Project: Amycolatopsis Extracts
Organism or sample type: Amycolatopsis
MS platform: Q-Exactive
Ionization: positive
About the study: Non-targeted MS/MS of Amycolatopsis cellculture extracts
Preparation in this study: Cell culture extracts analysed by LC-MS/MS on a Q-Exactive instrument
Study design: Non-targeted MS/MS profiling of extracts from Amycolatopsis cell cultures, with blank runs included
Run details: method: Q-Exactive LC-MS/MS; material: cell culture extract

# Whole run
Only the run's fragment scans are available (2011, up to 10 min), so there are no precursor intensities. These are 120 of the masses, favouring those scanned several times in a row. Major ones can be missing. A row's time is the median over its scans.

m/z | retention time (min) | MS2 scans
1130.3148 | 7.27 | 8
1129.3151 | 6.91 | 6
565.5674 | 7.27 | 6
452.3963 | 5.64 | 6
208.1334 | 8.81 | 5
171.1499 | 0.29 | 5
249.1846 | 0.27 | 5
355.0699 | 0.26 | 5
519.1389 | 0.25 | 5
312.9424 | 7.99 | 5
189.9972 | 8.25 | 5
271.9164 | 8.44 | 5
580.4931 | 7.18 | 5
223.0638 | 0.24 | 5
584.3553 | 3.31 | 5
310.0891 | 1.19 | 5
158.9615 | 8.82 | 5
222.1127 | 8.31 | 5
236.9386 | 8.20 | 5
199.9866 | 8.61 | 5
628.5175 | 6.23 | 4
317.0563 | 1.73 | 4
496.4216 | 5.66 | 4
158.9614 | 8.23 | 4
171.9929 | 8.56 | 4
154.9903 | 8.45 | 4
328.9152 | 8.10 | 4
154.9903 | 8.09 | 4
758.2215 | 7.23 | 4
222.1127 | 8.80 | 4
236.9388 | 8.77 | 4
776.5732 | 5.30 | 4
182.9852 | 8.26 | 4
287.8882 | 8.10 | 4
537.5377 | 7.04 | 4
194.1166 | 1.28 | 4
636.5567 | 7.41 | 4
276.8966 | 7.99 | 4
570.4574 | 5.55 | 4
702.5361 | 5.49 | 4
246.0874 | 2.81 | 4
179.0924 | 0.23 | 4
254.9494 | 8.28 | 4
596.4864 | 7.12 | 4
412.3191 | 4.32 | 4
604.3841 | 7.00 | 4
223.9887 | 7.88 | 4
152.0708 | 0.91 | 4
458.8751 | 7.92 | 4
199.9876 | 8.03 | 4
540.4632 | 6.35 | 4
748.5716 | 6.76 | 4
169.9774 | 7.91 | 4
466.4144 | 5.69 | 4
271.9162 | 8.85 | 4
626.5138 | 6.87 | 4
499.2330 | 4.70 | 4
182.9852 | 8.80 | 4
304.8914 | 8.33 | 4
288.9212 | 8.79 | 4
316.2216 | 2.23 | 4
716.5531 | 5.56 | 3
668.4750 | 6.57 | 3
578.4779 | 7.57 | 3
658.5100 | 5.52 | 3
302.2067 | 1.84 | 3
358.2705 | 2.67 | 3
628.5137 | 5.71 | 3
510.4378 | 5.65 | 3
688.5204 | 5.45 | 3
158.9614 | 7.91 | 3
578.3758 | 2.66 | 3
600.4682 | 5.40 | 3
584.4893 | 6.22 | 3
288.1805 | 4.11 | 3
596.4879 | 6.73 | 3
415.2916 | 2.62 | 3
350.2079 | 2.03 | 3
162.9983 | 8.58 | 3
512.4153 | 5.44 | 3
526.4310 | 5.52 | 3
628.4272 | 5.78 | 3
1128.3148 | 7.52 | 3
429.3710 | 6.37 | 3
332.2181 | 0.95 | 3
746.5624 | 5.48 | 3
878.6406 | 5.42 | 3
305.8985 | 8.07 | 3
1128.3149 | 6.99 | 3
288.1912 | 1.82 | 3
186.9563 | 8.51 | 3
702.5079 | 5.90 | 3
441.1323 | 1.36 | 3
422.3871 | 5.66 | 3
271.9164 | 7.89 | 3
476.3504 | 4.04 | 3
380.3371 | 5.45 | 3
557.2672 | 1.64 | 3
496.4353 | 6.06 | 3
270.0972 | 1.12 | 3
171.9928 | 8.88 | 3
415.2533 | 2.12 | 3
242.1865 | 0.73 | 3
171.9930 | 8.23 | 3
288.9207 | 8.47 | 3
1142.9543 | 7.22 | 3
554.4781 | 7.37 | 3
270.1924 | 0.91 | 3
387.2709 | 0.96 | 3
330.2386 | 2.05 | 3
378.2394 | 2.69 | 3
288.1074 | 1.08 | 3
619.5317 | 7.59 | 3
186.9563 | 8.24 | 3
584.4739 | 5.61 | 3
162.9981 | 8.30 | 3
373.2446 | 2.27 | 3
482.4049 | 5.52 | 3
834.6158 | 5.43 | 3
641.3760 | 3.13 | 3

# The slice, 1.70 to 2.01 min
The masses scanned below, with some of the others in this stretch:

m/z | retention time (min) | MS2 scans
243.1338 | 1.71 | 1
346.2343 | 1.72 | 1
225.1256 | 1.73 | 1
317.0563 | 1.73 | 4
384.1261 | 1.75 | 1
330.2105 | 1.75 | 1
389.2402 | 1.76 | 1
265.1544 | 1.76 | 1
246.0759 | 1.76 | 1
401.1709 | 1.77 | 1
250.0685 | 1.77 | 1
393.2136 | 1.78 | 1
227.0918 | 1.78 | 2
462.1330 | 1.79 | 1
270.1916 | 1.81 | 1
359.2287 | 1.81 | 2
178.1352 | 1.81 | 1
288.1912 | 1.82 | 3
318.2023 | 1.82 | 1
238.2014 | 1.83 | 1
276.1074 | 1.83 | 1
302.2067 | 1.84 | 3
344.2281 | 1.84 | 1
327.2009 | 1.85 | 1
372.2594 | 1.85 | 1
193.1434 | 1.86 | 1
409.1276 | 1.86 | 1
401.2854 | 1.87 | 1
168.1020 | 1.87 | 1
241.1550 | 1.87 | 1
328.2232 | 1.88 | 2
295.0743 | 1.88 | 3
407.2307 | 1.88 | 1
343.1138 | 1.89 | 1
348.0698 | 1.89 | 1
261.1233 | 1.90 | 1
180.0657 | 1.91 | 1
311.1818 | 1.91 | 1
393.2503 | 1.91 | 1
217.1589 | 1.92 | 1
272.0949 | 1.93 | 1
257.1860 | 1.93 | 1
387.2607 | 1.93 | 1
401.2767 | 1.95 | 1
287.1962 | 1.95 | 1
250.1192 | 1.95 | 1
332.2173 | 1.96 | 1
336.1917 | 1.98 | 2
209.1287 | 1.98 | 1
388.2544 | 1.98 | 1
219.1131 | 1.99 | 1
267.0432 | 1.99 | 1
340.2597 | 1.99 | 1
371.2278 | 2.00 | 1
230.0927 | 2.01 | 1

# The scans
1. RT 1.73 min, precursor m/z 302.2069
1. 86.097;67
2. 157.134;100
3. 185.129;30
Tentatively Ala-Ile-Val, CCC(C)C(NC(=O)C(C)N)C(=O)NC(C(=O)O)C(C)C or a related isomer (C14H27N3O4, [M+H]+).
Peaks: 86.097 = C5H12N+; 157.134 = C8H17N2O+; 185.129 = C9H17N2O2+

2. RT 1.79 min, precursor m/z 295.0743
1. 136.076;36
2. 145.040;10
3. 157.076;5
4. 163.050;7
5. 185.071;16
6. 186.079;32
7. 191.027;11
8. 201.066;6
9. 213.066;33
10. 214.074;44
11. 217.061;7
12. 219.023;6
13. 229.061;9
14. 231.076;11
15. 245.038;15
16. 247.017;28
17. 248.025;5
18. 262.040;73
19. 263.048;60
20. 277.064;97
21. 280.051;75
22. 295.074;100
Formula candidates: C13H15N2O4S+ 0.71. If right, neutral C13H14N2O4S, [M+H]+. If C13H15N2O4S+: assigned ions: 277.064 C13H13N2O3S+, 263.048 C12H11N2O3S+, 247.017 C11H7N2O3S+, 245.038 C12H9N2O2S+, 231.076 C12H11N2O3+, 229.061 C12H9N2O3+, 219.023 C10H7N2O2S+, 217.061 C11H9N2O3+, 213.066 C12H9N2O2+, 201.066 C11H9N2O2+, 191.027 C9H7N2OS+, 185.071 C11H9N2O+, 163.050 C8H7N2O2+, 157.076 C10H9N2+, 145.040 C8H5N2O+, 136.076 C8H10NO+. Neutral losses: H2O to 277.064, CH4O to 263.048.

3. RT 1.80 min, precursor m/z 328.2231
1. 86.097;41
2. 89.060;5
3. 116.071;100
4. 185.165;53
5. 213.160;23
Ion C16H30N3O4+, likely [M+H]+ of C16H29N3O4; structure open.
Peaks: 86.097 = C5H12N+; 116.071 = C5H10NO2+; 185.165 = C10H21N2O+; 213.160 = C11H21N2O2+
Ranked candidates for C16H29N3O4 [M+H]+: Ile-Val-Pro, CCC(C)C(N)C(=O)NC(C(=O)N1CCCC1C(=O)O)C(C)C 10%; Val-Ile-Pro, CCC(C)C(NC(=O)C(N)C(C)C)C(=O)N1CCCC1C(=O)O 8%; Leu-Val-Pro, CC(C)CC(N)C(=O)NC(C(=O)N1CCCC1C(=O)O)C(C)C 6%; Val-Leu-Pro, CC(C)CC(NC(=O)C(N)C(C)C)C(=O)N1CCCC1C(=O)O 4%; not listed 72%

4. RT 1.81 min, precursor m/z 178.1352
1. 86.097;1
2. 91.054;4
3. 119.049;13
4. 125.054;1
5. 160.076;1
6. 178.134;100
Tentative composition C10H16N3+.

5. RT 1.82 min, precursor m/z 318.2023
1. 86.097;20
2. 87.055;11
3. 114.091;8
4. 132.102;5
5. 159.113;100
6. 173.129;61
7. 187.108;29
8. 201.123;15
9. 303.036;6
Ion C14H28N3O5+, likely [M+H]+ of C14H27N3O5; structure open.
Peaks: 86.097 = C5H12N+; 87.055 = C3H7N2O+; 114.091 = C6H12NO+; 132.102 = C6H14NO2+; 159.113 = C7H15N2O2+; 173.129 = C8H17N2O2+; 187.108 = C8H15N2O3+; 201.123 = C9H17N2O3+
Ranked candidates for C14H27N3O5 [M+H]+: Ser-Val-Leu, CC(C)CC(NC(=O)C(NC(=O)C(N)CO)C(C)C)C(=O)O 25%; Ser-Val-Ile, CCC(C)C(NC(=O)C(NC(=O)C(N)CO)C(C)C)C(=O)O 12%; not listed 63%

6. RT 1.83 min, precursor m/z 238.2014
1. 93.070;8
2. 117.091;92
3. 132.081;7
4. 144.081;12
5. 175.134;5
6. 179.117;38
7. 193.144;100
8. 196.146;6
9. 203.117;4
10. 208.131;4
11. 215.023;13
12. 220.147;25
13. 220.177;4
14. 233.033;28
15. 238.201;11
Tentative composition C11H28NO4+. This scan alone may not settle the call.
Peaks: 93.070 = C7H9+; 117.091 = C6H13O2+; 193.144 = C9H21O4+; 238.201 = precursor

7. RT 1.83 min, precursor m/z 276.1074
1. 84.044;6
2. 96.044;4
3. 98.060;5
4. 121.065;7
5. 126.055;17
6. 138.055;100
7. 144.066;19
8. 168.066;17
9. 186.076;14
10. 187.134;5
Likely N-Acetylmuramic Acid, CC(=O)NC1C(O)OC(CO)C(O)C1OC(C)C(=O)O (C11H19NO8, [M+H-H2O]+). Likely class: Organooxygen compounds.
Peaks: 84.044 = C4H6NO+; 96.044 = C5H6NO+; 98.060 = C5H8NO+; 121.065 = C8H9O+; 126.055 = C6H8NO2+; 138.055 = C7H8NO2+; 144.066 = C6H10NO3+; 168.066 = C8H10NO3+; 186.076 = C8H12NO4+
Ranked candidates: N-Acetylmuramic Acid, CC(=O)NC1C(O)OC(CO)C(O)C1OC(C)C(=O)O as [M+H-H2O]+ 77%; CC(O)=NC1C2OCC(O2)C(O)C1OC(C)C(=O)O as [M+H]+ 13%; not listed 10%

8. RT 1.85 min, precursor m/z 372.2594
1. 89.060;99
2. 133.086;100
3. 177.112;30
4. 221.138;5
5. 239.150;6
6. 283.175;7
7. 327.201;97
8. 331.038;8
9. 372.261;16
Ion C16H38NO8+, likely [M+NH4]+ of C16H34O8; structure open.
Peaks: 89.060 = C4H9O2+; 133.086 = C6H13O3+; 177.112 = C8H17O4+; 239.150 = C10H23O6+; 283.175 = C12H27O7+; 327.201 = C14H31O8+; 372.261 = precursor
Ranked candidates for C16H34O8 [M+NH4]+: CCOCCOCCOCCOCCOCCOCCOCCO 20%; not listed 80%

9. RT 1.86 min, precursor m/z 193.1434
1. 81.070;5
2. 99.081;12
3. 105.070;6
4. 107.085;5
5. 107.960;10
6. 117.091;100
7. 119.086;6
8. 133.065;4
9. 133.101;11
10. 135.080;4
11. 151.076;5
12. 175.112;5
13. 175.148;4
Ion C9H21O4+, likely [M+H]+ of C9H20O4; structure open.
Peaks: 81.070 = C6H9+; 99.081 = C6H11O+; 105.070 = C8H9+; 107.085 = C8H11+; 117.091 = C6H13O2+

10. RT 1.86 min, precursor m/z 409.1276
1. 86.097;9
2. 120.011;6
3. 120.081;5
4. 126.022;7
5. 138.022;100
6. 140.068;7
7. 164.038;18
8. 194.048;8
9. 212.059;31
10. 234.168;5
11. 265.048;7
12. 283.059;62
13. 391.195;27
Formula candidates: C15H25N2O9S+ 0.45. By mass alone: 120.081 C8H10N+, 86.097 C5H12N+.

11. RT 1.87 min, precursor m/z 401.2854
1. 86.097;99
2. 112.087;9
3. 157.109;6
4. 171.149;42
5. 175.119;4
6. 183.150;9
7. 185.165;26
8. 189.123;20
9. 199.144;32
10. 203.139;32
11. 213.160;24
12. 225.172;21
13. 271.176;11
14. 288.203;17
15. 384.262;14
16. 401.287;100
Likely isoleucylleucylarginine, CCC(C)C(N)C(=O)NC(CC(C)C)C(=O)NC(CCCN=C(N)N)C(=O)O or a close isomer (C18H36N6O4, [M+H]+).
Peaks: 86.097 = C5H12N+; 112.087 = C5H10N3+; 157.109 = C6H13N4O+; 171.149 = C9H19N2O+; 175.119 = C6H15N4O2+; 183.150 = C10H19N2O+; 185.165 = C10H21N2O+; 189.123 = C8H17N2O3+; 199.144 = C10H19N2O2+; 203.139 = C9H19N2O3+; 213.160 = C11H21N2O2+; 225.172 = C11H21N4O+; 271.176 = C12H23N4O3+; 288.203 = C12H26N5O3+; 384.262 = C18H34N5O4+; 401.287 = precursor

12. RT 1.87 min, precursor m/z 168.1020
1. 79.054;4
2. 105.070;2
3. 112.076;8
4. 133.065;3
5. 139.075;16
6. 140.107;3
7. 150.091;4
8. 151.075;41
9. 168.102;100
Ion C9H14NO2+, likely [M+H]+ of C9H13NO2; structure open.
Peaks: 79.054 = C6H7+; 105.070 = C8H9+; 112.076 = C6H10NO+; 133.065 = C9H9O+; 139.075 = C8H11O2+; 140.107 = C8H14NO+; 150.091 = C9H12NO+; 151.075 = C9H11O2+; 168.102 = precursor

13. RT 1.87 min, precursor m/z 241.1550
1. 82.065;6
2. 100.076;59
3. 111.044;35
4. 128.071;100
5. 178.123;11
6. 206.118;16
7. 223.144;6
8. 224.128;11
Ion C12H21N2O3+, likely [M+H]+ of C12H20N2O3; structure open.
Peaks: 82.065 = C5H8N+; 100.076 = C5H10NO+; 111.044 = C6H7O2+; 128.071 = C6H10NO2+; 178.123 = C11H16NO+; 206.118 = C12H16NO2+; 223.144 = C12H19N2O2+; 224.128 = C12H18NO3+

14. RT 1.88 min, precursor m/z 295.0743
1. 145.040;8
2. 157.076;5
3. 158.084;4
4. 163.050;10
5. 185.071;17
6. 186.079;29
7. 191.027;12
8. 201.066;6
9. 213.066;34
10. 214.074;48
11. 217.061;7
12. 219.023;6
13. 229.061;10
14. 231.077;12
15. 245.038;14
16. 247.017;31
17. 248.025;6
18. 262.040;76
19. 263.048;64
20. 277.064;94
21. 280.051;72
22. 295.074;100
Formula candidates: C13H15N2O4S+ 0.72. If right, neutral C13H14N2O4S, [M+H]+. If C13H15N2O4S+: fragment formulas: 277.064 C13H13N2O3S+, 263.048 C12H11N2O3S+, 247.017 C11H7N2O3S+, 245.038 C12H9N2O2S+, 231.077 C12H11N2O3+, 229.061 C12H9N2O3+, 219.023 C10H7N2O2S+, 217.061 C11H9N2O3+, 213.066 C12H9N2O2+, 201.066 C11H9N2O2+, 191.027 C9H7N2OS+, 185.071 C11H9N2O+, 163.050 C8H7N2O2+, 157.076 C10H9N2+, 145.040 C8H5N2O+. Neutral losses: H2O to 277.064, CH4O to 263.048.

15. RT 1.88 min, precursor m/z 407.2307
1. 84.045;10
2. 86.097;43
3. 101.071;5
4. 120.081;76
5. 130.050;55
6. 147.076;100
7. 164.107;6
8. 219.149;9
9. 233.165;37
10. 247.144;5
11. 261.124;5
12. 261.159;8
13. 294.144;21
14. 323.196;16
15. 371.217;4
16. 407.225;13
Tentatively Phe-Leu-Gln, CC(C)CC(NC(=O)C(N)Cc1ccccc1)C(=O)NC(CCC(N)=O)C(=O)O or a related isomer (C20H30N4O5, [M+H]+). Likely class: Polypeptides.
Peaks: 84.045 = C4H6NO+; 86.097 = C5H12N+; 101.071 = C4H9N2O+; 120.081 = C8H10N+; 130.050 = C5H8NO3+; 147.076 = C5H11N2O3+; 164.107 = C10H14NO+; 219.149 = C13H19N2O+; 233.165 = C14H21N2O+; 247.144 = C14H19N2O2+; 261.124 = C14H17N2O3+; 261.159 = C15H21N2O2+; 294.144 = C14H20N3O4+; 323.196 = C17H27N2O4+; 407.225 = precursor
Ranked candidates for C20H30N4O5 [M+H]+: Phe-Leu-Gln, CC(C)CC(NC(=O)C(N)Cc1ccccc1)C(=O)NC(CCC(N)=O)C(=O)O 11%; not listed 89%

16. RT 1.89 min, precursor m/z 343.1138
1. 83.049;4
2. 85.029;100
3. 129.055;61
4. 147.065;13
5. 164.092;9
Ion C14H19N2O8+, likely [M+NH4]+ of C14H15NO8; structure open.
Peaks: 83.049 = C5H7O+; 85.029 = C4H5O2+; 129.055 = C6H9O3+; 147.065 = C6H11O4+; 164.092 = C6H14NO4+
Ranked candidates for C14H15NO8 [M+NH4]+: CC1OC(Oc2cccc3c(=O)[nH]c(=O)oc23)C(O)C(O)C1O 27%; not listed 73%

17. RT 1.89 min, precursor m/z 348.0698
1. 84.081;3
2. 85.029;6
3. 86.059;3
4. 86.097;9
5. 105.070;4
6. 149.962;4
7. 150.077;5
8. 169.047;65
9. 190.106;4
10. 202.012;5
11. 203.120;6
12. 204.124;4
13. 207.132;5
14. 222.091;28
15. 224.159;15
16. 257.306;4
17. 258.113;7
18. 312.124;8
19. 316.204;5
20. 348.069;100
Comes out with scan 16, and the two masses fit one molecule, C14H15NO8, as [M+NH4]+ there and [M+Na]+ here. The ion is then C14H15NNaO8+.

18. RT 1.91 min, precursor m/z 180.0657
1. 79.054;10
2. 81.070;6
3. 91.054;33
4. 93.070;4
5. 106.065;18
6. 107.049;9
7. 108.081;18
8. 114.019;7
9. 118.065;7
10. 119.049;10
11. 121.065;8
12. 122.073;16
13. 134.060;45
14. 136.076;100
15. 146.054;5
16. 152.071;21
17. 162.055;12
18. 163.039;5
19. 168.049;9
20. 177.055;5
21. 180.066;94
The ion is C9H10NO3+.
Peaks: 79.054 = C6H7+; 81.070 = C6H9+; 91.054 = C7H7+; 93.070 = C7H9+; 106.065 = C7H8N+; 107.049 = C7H7O+; 108.081 = C7H10N+; 114.019 = C4H4NO3+; 118.065 = C8H8N+; 119.049 = C8H7O+; 121.065 = C8H9O+; 122.073 = C8H10O+•; 134.060 = C8H8NO+; 136.076 = C8H10NO+; 152.071 = C8H10NO2+; 162.055 = C9H8NO2+; 163.039 = C9H7O3+; 180.066 = precursor

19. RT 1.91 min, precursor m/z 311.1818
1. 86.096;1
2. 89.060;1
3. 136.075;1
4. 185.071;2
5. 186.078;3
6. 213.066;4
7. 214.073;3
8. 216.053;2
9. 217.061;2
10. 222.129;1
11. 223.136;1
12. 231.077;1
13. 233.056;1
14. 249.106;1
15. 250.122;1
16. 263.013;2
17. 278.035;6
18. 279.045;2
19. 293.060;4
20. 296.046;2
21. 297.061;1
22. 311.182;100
By mass alone: 89.060 C4H9O2+, 86.096 C5H12N+. Commonly read as 89.060 (polyethylene glycol unit), though other structures fit.

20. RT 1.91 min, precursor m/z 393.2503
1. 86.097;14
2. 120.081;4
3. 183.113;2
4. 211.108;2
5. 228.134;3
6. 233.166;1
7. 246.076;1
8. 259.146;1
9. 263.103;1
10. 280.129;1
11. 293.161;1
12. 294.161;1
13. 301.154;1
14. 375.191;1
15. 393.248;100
Tentative composition C20H33N4O4+.
Peaks: 86.097 = C5H12N+; 120.081 = C8H10N+; 183.113 = C9H15N2O2+; 211.108 = C10H15N2O3+; 228.134 = C10H18N3O3+; 233.166 = C14H21N2O+; 259.146 = C15H19N2O2+; 263.103 = C13H15N2O4+; 280.129 = C13H18N3O4+; 293.161 = C14H21N4O3+; 294.161 = C18H20N3O+; 301.154 = C17H21N2O3+; 393.248 = precursor
Ranked candidates for C20H29N3O4 [M+NH4]+: Leu-Phe-Pro, CC(C)CC(N)C(=O)NC(Cc1ccccc1)C(=O)N1CCCC1C(=O)O 11%; Ile-Phe-Pro, CCC(C)C(N)C(=O)NC(Cc1ccccc1)C(=O)N1CCCC1C(=O)O 7%; CC(=O)NC(Cc1ccccc1)C(=O)NC(CC(C)C)C(=O)NC(C)C=O 3%; not listed 79%

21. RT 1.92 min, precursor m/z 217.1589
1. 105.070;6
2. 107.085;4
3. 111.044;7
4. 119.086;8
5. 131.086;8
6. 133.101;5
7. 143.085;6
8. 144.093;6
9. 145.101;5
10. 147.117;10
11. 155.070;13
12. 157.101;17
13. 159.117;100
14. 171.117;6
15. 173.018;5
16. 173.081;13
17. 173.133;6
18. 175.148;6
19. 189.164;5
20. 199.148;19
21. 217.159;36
The ion is C15H21O+.
Peaks: 105.070 = C8H9+; 107.085 = C8H11+; 119.086 = C9H11+; 131.086 = C10H11+; 133.101 = C10H13+; 143.085 = C11H11+; 145.101 = C11H13+; 147.117 = C11H15+; 157.101 = C12H13+; 159.117 = C12H15+; 171.117 = C13H15+; 173.133 = C13H17+; 175.148 = C13H19+; 189.164 = C14H21+; 199.148 = C15H19+; 217.159 = precursor

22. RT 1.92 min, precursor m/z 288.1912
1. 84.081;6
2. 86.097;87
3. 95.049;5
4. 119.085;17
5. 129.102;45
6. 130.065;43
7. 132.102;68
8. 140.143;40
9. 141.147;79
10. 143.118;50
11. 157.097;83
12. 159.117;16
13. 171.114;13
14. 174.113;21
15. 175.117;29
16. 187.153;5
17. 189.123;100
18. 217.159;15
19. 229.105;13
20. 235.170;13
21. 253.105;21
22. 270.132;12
Formula candidates: C13H26N3O4+ 0.10. By mass alone: 174.113 C8H16NO3+, 157.097 C7H13N2O2+, 143.118 C7H15N2O+, 140.143 C9H18N+, 132.102 C6H14NO2+, 129.102 C6H13N2O+, 119.085 C9H11+, 86.097 C5H12N+, 84.081 C5H10N+. Commonly read as 86.097 (leucine or isoleucine immonium), though other structures fit.

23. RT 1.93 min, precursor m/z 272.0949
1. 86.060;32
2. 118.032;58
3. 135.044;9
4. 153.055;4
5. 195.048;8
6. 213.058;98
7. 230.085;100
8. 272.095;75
Ion C12H18NO4S+, likely [M+H]+ of C12H17NO4S; structure open.
Peaks: 86.060 = C4H8NO+; 118.032 = C4H8NOS+; 135.044 = C8H7O2+; 153.055 = C8H9O3+; 195.048 = C10H11O2S+; 213.058 = C10H13O3S+; 230.085 = C10H16NO3S+; 272.095 = precursor

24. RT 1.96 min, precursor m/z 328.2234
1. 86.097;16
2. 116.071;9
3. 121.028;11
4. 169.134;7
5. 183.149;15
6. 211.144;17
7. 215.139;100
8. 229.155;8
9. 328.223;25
Tentatively Ile-Pro-Val, CCC(C)C(N)C(=O)N1CCCC1C(=O)NC(C(=O)O)C(C)C or a related isomer (C16H29N3O4, [M+H]+).
Peaks: 86.097 = C5H12N+; 116.071 = C5H10NO2+; 121.028 = C7H5O2+; 169.134 = C9H17N2O+; 183.149 = C10H19N2O+; 211.144 = C11H19N2O2+; 215.139 = C10H19N2O3+; 229.155 = C11H21N2O3+; 328.223 = precursor
Ranked candidates for C16H29N3O4 [M+H]+: Ile-Pro-Val, CCC(C)C(N)C(=O)N1CCCC1C(=O)NC(C(=O)O)C(C)C 14%; Leu-Pro-Val, CC(C)CC(N)C(=O)N1CCCC1C(=O)NC(C(=O)O)C(C)C 6%; Leu-Val-Pro, CC(C)CC(N)C(=O)NC(C(=O)N1CCCC1C(=O)O)C(C)C 3%; not listed 77%

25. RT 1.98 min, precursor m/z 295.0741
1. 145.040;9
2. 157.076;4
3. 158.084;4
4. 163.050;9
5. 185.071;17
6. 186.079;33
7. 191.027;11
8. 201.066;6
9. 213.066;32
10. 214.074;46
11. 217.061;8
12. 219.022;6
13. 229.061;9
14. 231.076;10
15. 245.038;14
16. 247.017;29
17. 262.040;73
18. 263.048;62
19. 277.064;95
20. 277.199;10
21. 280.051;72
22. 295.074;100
Formula candidates: C13H15N2O4S+ 0.49. Neutral losses: H2O to 277.064, CH4O to 263.048.

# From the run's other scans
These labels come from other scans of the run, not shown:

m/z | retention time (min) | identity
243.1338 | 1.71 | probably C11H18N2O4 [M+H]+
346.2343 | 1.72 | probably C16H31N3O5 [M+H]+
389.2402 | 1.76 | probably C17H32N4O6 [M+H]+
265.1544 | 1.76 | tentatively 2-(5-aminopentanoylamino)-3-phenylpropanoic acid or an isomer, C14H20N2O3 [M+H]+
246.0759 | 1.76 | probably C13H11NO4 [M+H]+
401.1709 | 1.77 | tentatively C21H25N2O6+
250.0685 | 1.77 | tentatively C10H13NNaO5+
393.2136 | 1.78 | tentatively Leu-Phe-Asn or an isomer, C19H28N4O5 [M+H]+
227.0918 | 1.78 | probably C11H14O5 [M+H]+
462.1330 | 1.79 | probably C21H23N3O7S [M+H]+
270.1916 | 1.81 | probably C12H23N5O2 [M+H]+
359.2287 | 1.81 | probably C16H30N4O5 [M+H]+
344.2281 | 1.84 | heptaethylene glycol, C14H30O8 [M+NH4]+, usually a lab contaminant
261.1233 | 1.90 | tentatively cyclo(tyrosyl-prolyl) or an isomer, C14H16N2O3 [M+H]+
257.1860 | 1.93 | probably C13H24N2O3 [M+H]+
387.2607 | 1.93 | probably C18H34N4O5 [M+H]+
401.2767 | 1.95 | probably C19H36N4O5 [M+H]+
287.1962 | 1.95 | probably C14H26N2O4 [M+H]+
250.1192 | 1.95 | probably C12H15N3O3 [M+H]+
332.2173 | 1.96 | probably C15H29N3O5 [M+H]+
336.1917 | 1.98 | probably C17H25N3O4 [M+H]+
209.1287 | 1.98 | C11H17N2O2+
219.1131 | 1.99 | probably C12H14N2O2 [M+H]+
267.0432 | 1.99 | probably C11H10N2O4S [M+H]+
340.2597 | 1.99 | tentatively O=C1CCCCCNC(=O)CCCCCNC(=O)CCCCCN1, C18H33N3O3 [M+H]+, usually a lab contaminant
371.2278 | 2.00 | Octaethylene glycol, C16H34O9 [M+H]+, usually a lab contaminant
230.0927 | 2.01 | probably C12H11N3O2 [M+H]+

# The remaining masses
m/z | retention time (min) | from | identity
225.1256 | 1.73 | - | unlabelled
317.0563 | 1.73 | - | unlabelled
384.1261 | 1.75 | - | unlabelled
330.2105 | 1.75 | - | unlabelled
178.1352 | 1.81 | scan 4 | tentatively C10H16N3+
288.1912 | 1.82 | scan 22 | unlabelled
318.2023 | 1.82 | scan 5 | probably C14H27N3O5 [M+H]+
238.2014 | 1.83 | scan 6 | tentatively C11H28NO4+
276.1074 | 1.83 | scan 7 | likely N-Acetylmuramic Acid, C11H19NO8 [M+H-H2O]+
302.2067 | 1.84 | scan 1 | tentatively Ala-Ile-Val or an isomer, C14H27N3O4 [M+H]+
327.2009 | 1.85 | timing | probably [M+H]+ of the molecule that gives 344.2281 (heptaethylene glycol), usually a lab contaminant
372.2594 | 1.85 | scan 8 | probably C16H34O8 [M+NH4]+
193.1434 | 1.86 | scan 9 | probably C9H20O4 [M+H]+
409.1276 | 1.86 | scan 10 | unlabelled
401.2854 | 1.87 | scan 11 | likely isoleucylleucylarginine or an isomer, C18H36N6O4 [M+H]+
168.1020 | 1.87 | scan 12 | probably C9H13NO2 [M+H]+
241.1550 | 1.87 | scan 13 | probably C12H20N2O3 [M+H]+
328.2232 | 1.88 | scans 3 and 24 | tentatively Ile-Pro-Val or an isomer, C16H29N3O4 [M+H]+
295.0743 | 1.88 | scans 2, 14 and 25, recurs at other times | unlabelled (perhaps background, or a peak's tail)
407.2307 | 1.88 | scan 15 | tentatively Phe-Leu-Gln or an isomer, C20H30N4O5 [M+H]+
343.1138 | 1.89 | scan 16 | probably C14H15NO8 [M+NH4]+
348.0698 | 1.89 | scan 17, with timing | probably [M+Na]+ of the molecule that gives 343.1138 (C14H15NO8)
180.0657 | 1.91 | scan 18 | C9H10NO3+
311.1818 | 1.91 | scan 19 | unlabelled
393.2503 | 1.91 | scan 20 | tentatively C20H33N4O4+
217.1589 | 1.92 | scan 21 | C15H21O+
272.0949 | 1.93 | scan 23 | probably C12H17NO4S [M+H]+
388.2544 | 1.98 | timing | probably [M+NH4]+ of the molecule that gives 371.2278 (Octaethylene glycol), usually a lab contaminant

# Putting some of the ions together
- At 1.84 min, 2 masses probably come from one molecule, heptaethylene glycol (C14H30O8), usually a lab contaminant: 344.2281 [M+NH4]+ and 327.2009 [M+H]+.
- At 1.89 min, 2 masses probably come from one molecule, C14H15NO8: 343.1138 [M+NH4]+ and 348.0698 [M+Na]+.
- At 2.00 min, 2 masses probably come from one molecule, Octaethylene glycol (C16H34O9), usually a lab contaminant: 371.2278 [M+H]+ and 388.2544 [M+NH4]+.